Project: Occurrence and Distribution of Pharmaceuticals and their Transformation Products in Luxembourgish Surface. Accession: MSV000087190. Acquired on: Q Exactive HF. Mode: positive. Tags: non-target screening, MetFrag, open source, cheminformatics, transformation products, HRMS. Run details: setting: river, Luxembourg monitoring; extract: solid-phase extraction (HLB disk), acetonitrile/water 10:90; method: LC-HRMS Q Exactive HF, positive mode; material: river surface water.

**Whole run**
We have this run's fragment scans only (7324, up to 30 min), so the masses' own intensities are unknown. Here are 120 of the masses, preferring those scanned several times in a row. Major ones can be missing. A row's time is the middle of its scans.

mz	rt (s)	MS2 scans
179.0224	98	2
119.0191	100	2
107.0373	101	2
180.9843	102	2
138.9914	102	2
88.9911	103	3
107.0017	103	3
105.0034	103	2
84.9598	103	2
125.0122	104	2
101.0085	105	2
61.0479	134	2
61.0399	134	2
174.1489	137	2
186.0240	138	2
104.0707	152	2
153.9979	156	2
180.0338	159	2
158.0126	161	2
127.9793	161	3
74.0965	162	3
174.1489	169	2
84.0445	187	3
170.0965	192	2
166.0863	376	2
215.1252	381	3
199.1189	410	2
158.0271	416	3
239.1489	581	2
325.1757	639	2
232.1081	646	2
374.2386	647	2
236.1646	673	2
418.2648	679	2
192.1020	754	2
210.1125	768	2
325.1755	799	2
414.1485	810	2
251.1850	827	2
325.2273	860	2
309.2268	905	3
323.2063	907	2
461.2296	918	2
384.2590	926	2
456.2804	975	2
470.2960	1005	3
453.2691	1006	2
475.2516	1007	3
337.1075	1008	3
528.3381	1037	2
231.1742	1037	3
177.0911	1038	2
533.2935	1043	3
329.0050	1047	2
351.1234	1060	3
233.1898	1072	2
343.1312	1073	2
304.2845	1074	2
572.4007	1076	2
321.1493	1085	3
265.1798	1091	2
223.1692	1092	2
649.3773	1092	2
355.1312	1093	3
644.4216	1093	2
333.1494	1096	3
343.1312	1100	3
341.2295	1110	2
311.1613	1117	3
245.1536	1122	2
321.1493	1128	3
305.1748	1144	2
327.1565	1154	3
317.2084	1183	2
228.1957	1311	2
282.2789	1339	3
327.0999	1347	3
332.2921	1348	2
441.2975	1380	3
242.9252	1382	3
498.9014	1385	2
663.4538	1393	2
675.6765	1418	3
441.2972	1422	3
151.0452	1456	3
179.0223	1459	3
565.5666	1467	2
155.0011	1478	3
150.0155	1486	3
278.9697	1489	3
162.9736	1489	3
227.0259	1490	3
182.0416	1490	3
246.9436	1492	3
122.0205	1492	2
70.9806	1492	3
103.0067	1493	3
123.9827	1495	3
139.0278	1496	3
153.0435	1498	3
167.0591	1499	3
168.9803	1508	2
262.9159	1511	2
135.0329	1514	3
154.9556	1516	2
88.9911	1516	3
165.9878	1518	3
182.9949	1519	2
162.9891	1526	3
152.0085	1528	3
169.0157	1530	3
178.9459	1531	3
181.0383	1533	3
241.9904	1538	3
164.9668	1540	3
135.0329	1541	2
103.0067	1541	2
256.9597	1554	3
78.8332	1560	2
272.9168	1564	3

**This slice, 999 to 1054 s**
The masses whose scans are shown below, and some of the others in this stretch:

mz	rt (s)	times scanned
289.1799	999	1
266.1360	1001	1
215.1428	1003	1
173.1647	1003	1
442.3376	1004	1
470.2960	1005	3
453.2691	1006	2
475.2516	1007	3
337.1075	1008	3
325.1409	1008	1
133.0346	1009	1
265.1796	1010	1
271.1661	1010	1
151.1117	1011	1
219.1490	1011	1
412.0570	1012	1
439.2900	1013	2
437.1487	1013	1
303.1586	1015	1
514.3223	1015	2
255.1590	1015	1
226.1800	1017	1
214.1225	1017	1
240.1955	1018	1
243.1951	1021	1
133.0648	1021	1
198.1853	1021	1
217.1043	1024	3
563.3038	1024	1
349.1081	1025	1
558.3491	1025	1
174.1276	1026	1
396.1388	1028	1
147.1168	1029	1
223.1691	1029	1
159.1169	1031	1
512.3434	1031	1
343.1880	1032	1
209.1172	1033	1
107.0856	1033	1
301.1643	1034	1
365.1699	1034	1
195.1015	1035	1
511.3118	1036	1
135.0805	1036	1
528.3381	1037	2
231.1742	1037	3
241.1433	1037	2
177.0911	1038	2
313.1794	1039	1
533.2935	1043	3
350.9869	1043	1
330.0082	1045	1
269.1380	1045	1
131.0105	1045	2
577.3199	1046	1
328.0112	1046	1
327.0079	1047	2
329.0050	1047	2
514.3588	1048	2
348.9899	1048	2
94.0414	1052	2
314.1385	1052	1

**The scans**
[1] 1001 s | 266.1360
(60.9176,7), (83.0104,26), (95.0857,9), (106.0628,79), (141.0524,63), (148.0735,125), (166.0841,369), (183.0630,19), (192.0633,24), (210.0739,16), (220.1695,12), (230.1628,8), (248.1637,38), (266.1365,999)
[M+Na]+ of C12H21NO4; a weak lead is Icaridin acid, CCC(C)OC(=O)N1CCCCC1CC(=O)O or something close to it. Confidence 0.58.
Peak assignments:
  266.1365 C12H21NNaO4+ precursor
  210.0739 C8H13NNaO4+ (C4H8 lost)
  192.0633 C8H11NNaO3+ (C4H10O lost)
  183.0630 C7H12NaO4+ (C5H9N lost)
  166.0841 C7H13NNaO2+
  148.0735 C7H11NNaO+
  141.0524 C5H10NaO3+
  106.0628 C5H9NNa+
  83.0104 C2H4NaO2+

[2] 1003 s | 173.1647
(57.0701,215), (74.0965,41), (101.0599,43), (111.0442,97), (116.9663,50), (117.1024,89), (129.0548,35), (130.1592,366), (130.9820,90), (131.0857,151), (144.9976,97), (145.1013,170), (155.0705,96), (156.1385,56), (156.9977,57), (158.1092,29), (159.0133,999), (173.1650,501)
C9H21N2O+; most likely C9H20N2O as [M+H]+. No structure assigned.

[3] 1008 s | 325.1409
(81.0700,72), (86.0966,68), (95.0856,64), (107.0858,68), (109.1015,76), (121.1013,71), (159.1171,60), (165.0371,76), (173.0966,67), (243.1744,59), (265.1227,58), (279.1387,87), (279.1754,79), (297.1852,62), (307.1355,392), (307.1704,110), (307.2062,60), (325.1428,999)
Fragments with one fitting formula: 159.1171 C12H15+, 121.1013 C9H13+, 109.1015 C8H13+, 107.0858 C8H11+, 95.0856 C7H11+, 86.0966 C5H12N+, 81.0700 C6H9+. No confident formula. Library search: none.

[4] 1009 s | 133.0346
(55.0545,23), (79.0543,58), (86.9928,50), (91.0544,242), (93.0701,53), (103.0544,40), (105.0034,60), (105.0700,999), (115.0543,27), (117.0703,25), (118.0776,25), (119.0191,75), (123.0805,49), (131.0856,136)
Likely magnesium adduct ion: MgC3H9O4+. A better scan would help confirm this. Confidence 0.81.

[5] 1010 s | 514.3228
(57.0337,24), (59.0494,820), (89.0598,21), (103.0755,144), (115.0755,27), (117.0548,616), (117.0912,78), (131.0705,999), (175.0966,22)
C23H48NO11+; most likely C23H44O11 as [M+NH4]+. No structure assigned. Confidence 0.90.
Peak assignments:
  131.0705 C6H11O3+
  117.0912 C6H13O2+
  117.0548 C5H9O3+
  103.0755 C5H11O2+
  59.0494 C3H7O+

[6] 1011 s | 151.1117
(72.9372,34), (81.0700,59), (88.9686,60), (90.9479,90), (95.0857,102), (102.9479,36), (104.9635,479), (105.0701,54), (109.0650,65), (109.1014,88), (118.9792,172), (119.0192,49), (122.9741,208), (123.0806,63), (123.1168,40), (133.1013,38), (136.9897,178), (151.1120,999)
Tentative composition C10H15O+.

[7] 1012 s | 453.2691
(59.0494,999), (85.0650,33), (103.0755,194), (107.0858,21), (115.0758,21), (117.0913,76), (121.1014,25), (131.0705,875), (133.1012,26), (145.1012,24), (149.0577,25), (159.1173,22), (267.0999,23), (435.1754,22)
Tentative composition C21H41O10+. Confidence 0.56.
Peak assignments:
  131.0705 C6H11O3+
  117.0913 C6H13O2+
  103.0755 C5H11O2+
  59.0494 C3H7O+

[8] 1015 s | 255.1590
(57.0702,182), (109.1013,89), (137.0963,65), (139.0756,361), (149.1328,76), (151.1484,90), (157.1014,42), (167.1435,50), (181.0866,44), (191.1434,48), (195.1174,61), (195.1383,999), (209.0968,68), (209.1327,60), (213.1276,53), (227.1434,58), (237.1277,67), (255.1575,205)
C14H23O4+; most likely C14H22O4 as [M+H]+. No structure assigned. Confidence 0.87.
Peak assignments:
  255.1575 C14H23O4+ precursor
  195.1383 C12H19O2+ (C2H4O2 lost)
  191.1434 C13H19O+ (CH2O2 + H2O lost)
  181.0866 C10H13O3+ (C4H10O lost)
  167.1435 C11H19O+ (C3H4O3 lost)
  157.1014 C12H13+
  151.1484 C11H19+
  149.1328 C11H17+
  139.0756 C8H11O2+
  137.0963 C9H13O+
  109.1013 C8H13+
  57.0702 C4H9+

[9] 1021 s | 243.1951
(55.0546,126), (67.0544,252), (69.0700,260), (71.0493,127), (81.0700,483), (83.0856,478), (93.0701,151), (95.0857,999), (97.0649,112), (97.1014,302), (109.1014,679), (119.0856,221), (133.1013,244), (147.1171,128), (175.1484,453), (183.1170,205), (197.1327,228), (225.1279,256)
Tentative composition C14H27O3+. Confidence 0.81.
Peak assignments:
  175.1484 C13H19+
  147.1171 C11H15+
  133.1013 C10H13+
  119.0856 C9H11+
  109.1014 C8H13+
  97.1014 C7H13+
  97.0649 C6H9O+
  95.0857 C7H11+
  93.0701 C7H9+
  83.0856 C6H11+
  81.0700 C6H9+
  71.0493 C4H7O+
  69.0700 C5H9+
  67.0544 C5H7+
  55.0546 C4H7+

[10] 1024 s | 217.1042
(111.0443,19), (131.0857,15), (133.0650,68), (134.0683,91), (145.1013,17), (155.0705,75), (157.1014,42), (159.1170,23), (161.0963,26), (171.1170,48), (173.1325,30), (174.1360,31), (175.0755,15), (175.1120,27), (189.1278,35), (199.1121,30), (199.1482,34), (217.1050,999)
Fragments with one fitting formula: 171.1170 C13H15+, 159.1170 C12H15+, 157.1014 C12H13+, 145.1013 C11H13+, 131.0857 C10H11+. No confident formula. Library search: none.

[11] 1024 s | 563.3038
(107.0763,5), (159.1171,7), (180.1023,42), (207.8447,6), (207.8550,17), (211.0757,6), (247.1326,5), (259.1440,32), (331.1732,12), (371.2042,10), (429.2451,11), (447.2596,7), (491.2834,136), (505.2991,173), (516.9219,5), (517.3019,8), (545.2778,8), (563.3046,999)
C25H48NaO12+; most likely C25H48O12 as [M+Na]+. No structure assigned. A better scan would help confirm this. Confidence 0.87.
Peak assignments:
  563.3046 C25H48NaO12+ precursor
  505.2991 C23H46NaO10+ (C2H2O2 lost)
  491.2834 C22H44NaO10+ (C3H4O2 lost)
  429.2451 C20H38NaO8+
  371.2042 C17H32NaO7+
  331.1732 C14H28NaO7+
  159.1171 C12H15+
Chance of each structure for C25H48O12 [M+Na]+:
  0.17 CCCCCC(=O)OCCOCCOCCOCCOCCOCCOCCOCCOCCC(=O)O
  0.83 none of these

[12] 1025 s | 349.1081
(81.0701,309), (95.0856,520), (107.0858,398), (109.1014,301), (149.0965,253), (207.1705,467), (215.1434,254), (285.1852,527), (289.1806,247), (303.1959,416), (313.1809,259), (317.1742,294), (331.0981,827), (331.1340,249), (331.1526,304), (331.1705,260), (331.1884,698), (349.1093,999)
Neutral losses: H2O to 331.0981. Fragments with one fitting formula: 149.0965 C10H13O+, 109.1014 C8H13+, 107.0858 C8H11+, 95.0856 C7H11+, 81.0701 C6H9+. No confident formula. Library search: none.

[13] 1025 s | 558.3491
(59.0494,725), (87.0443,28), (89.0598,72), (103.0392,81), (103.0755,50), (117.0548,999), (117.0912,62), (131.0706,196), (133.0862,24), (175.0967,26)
Comes out with scan 11, and the two masses fit one molecule, C25H48O12, as [M+Na]+ there and [M+NH4]+ here. So this ion is probably C25H52NO12+.
Peak assignments:
  131.0706 C6H11O3+
  117.0912 C6H13O2+
  117.0548 C5H9O3+
  103.0755 C5H11O2+
  103.0392 C4H7O3+
  89.0598 C4H9O2+
  59.0494 C3H7O+

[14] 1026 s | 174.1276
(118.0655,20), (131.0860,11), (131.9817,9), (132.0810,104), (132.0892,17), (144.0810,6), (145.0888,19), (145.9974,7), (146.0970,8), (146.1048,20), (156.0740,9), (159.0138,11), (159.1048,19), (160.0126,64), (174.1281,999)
C12H16N+; most likely C12H15N as [M+H]+. No structure assigned. Confidence 0.74.
Peak assignments:
  174.1281 C12H16N+ precursor
  159.1048 C11H13N+•
  146.0970 C10H12N+ (C2H4 lost)
  145.0888 C10H11N+•
  144.0810 C10H10N+ (C2H6 lost)
  132.0810 C9H10N+ (C3H6 lost)
  131.0860 C10H11+ (C2H5N lost)
  118.0655 C8H8N+ (C4H8 lost)
Chance of each structure for C12H15N [M+H]+:
  0.25 2,2,4-Trimethyl-1,2-dihydroquinoline, CC1=CC(C)(C)Nc2ccccc21
  0.75 none of these

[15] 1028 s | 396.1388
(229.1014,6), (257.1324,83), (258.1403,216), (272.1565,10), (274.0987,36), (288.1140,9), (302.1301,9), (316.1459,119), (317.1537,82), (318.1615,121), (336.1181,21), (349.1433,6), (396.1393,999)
[M+H]+ of C18H22FN3O4S; a weak lead is CC(C)c1nc(N(C)S(C)(=O)=O)nc(-c2ccc(F)cc2)c1CCC(=O)O or something close to it. Confidence 0.52.
Peak assignments:
  396.1393 C18H23FN3O4S+ precursor
  336.1181 C16H19FN3O2S+ (C2H4O2 lost)
  318.1615 C17H21FN3O2+ (CH2O2S lost)
  317.1537 C17H20FN3O2+•
  316.1459 C17H19FN3O2+ (CH4O2S lost)
  302.1301 C16H17FN3O2+ (C2H6O2S lost)
  272.1565 C16H19FN3+
  258.1403 C15H17FN3+
  257.1324 C12H21N2O2S+
Chance of each structure for C18H22FN3O4S [M+H]+:
  0.41 CC(C)c1nc(N(C)S(C)(=O)=O)nc(-c2ccc(F)cc2)c1CCC(=O)O
  0.06 CC(=O)OCc1c(-c2ccc(F)cc2)nc(N(C)S(C)(=O)=O)nc1C(C)C (in silico)
  0.53 none of these

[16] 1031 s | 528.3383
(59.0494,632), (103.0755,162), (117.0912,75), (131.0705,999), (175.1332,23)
C24H50NO11+; most likely C24H46O11 as [M+NH4]+. No structure assigned. Confidence 0.88.
Peak assignments:
  131.0705 C6H11O3+
  117.0912 C6H13O2+
  103.0755 C5H11O2+
  59.0494 C3H7O+

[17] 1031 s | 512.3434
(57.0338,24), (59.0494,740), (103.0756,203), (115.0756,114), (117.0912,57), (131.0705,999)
Tentative composition C24H50NO10+. Confidence 0.64.
Peak assignments:
  131.0705 C6H11O3+
  117.0912 C6H13O2+
  115.0756 C6H11O2+
  103.0756 C5H11O2+
  59.0494 C3H7O+

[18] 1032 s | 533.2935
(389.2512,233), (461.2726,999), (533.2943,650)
C24H46NaO11+; most likely C24H46O11 as [M+Na]+. No structure assigned. Confidence 0.75.
Peak assignments:
  533.2943 C24H46NaO11+ precursor
  461.2726 C21H42NaO9+ (C3H4O2 lost)
  389.2512 C18H38NaO7+

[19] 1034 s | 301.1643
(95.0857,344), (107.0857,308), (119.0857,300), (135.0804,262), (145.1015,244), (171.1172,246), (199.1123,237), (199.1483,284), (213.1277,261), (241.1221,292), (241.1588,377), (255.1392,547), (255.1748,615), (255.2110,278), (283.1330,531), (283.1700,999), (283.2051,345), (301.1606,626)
Tentative composition C15H25O6+. The call may need more than this one scan.

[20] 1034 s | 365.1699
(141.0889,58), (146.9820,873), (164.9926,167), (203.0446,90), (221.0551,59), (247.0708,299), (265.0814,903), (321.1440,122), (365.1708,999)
Likely bis(2-butoxyethyl) 2-hydroxyethyl phosphate, CCCCOCCOP(=O)(OCCO)OCCOCCCC (C14H31O7P, [M+Na]+). Confidence 0.74.
Peak assignments:
  365.1708 C14H31NaO7P+ precursor
  321.1440 C12H27NaO6P+ (C2H4O lost)
  265.0814 C8H19NaO6P+
  247.0708 C8H17NaO5P+
  221.0551 C6H15NaO5P+
  203.0446 C6H13NaO4P+
  164.9926 C2H7NaO5P+
  146.9820 C2H5NaO4P+
  141.0889 C6H14NaO2+
Chance of each structure for C14H31O7P [M+Na]+:
  0.74 bis(2-butoxyethyl) 2-hydroxyethyl phosphate, CCCCOCCOP(=O)(OCCO)OCCOCCCC
  0.26 none of these

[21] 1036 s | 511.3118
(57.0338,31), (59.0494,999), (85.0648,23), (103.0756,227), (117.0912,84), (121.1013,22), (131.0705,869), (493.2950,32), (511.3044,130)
Elutes with scan 16, and together they fit one molecule, C24H46O11, as [M+NH4]+ there and [M+H]+ here. So this ion is probably C24H47O11+.
Peak assignments:
  131.0705 C6H11O3+
  117.0912 C6H13O2+
  103.0756 C5H11O2+
  59.0494 C3H7O+

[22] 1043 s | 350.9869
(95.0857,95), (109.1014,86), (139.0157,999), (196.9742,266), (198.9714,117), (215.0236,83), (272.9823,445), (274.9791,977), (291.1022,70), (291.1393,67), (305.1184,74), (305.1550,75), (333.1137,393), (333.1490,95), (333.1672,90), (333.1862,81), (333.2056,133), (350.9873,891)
Fragments with one fitting formula: 109.1014 C8H13+, 95.0857 C7H11+. No confident formula. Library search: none.

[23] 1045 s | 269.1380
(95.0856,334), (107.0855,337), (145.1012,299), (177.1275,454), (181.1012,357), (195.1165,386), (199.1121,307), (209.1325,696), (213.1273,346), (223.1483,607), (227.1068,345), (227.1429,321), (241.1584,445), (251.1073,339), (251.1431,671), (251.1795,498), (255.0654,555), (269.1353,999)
Tentative composition C14H21O5+. A better scan would help confirm this.

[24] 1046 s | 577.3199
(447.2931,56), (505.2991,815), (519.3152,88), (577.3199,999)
C26H50NaO12+; most likely C26H50O12 as [M+Na]+. No structure assigned. Confidence 0.76.
Peak assignments:
  577.3199 C26H50NaO12+ precursor
  505.2991 C23H46NaO10+ (C3H4O2 lost)
  447.2931 C21H44NaO8+
Chance of each structure for C26H50O12 [M+Na]+:
  0.10 CCCCCCC(=O)OCCOCCOCCOCCOCCOCCOCCOCCOCCC(=O)O
  0.03 CCCCCCCC(=O)OCCOCCOCCOCCOCCOCCOCCOCCOCC(=O)O
  0.87 none of these

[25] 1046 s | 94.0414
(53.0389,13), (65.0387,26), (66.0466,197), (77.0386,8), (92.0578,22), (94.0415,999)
Neutral losses: CO to 66.0466. Fragments with one fitting formula: 65.0387 C5H5+, 53.0389 C4H5+. No confident formula. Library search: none.

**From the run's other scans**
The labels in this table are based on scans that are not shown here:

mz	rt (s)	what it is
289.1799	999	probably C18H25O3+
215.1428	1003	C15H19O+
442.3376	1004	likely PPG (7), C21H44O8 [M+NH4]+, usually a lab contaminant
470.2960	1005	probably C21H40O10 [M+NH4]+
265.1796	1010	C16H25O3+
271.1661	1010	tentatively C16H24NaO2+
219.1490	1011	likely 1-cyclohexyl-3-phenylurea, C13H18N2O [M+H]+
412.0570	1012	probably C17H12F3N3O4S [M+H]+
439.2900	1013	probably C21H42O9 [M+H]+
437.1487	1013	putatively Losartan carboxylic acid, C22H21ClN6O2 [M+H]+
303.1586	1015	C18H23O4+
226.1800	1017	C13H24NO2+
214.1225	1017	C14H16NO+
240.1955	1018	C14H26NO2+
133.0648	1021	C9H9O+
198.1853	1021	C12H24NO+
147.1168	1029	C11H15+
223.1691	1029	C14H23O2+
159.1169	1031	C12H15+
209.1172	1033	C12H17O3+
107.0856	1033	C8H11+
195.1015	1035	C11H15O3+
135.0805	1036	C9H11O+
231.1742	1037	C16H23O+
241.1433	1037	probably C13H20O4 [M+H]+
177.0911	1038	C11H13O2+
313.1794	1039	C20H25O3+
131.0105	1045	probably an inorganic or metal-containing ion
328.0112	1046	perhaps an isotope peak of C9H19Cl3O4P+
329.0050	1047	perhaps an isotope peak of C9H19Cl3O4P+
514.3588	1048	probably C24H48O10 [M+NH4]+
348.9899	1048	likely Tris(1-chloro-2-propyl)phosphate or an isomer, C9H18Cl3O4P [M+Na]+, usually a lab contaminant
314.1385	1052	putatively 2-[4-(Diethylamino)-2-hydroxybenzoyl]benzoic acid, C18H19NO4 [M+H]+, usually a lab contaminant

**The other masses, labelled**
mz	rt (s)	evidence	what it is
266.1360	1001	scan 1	tentatively Icaridin acid or an isomer, C12H21NO4 [M+Na]+
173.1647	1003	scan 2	probably C9H20N2O [M+H]+
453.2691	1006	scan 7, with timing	probably [M+H]+ of the molecule that gives 470.2960 (C21H40O10)
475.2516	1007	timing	probably [M+Na]+ of the molecule that gives 470.2960 (C21H40O10)
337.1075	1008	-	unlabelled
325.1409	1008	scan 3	unlabelled
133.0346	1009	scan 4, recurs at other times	probably a magnesium adduct ion (perhaps background, or a peak's tail)
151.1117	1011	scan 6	tentatively C10H15O+
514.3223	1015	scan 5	probably C23H44O11 [M+NH4]+
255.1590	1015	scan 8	probably C14H22O4 [M+H]+
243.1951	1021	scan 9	tentatively C14H27O3+
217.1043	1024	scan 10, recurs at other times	unlabelled (perhaps background, or a peak's tail)
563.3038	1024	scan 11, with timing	probably [M+Na]+ of the molecule that gives 558.3491 (C25H48O12)
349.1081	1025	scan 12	unlabelled
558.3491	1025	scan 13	probably C25H48O12 [M+NH4]+
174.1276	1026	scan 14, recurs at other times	probably C12H15N [M+H]+ (perhaps background, or a peak's tail)
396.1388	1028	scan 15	tentatively CC(C)c1nc(N(C)S(C)(=O)=O)nc(-c2ccc(F)cc2)c1CCC(=O)O or an isomer, C18H22FN3O4S [M+H]+
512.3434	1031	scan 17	tentatively C24H50NO10+
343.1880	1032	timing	probably [M+H]+ of the molecule that gives 365.1699 (likely bis(2-butoxyethyl) 2-hydroxyethyl phosphate), usually a lab contaminant
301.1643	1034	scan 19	tentatively C15H25O6+
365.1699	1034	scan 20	likely bis(2-butoxyethyl) 2-hydroxyethyl phosphate, C14H31O7P [M+Na]+, usually a lab contaminant
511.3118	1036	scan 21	probably C24H46O11 [M+H]+
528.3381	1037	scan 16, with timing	probably [M+NH4]+ of the molecule that gives 511.3118 (C24H46O11)
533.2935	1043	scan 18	probably C24H46O11 [M+Na]+
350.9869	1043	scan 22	unlabelled
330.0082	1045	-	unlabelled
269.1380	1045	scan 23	tentatively C14H21O5+
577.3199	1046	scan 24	probably C26H50O12 [M+Na]+
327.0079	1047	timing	probably [M+H]+ of the molecule that gives 348.9899 (likely Tris(1-chloro-2-propyl)phosphate or an isomer), usually a lab contaminant
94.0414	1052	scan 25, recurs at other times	unlabelled (perhaps background, or a peak's tail)

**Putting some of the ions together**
- At 1005 s, 3 masses probably come from one molecule, C21H40O10: 470.2960 [M+NH4]+, 453.2691 [M+H]+ and 475.2516 [M+Na]+.
- At 1025 s, 2 masses probably come from one molecule, C25H48O12: 558.3491 [M+NH4]+ and 563.3038 [M+Na]+.
- At 1034 s, 2 masses probably come from one molecule, likely bis(2-butoxyethyl) 2-hydroxyethyl phosphate (C14H31O7P), usually a lab contaminant: 365.1699 [M+Na]+ and 343.1880 [M+H]+.
- At 1036 s, 2 masses probably come from one molecule, C24H46O11: 511.3118 [M+H]+ and 528.3381 [M+NH4]+.
- At 1048 s, 2 masses probably come from one molecule, likely Tris(1-chloro-2-propyl)phosphate or an isomer (C9H18Cl3O4P), usually a lab contaminant: 348.9899 [M+Na]+ and 327.0079 [M+H]+.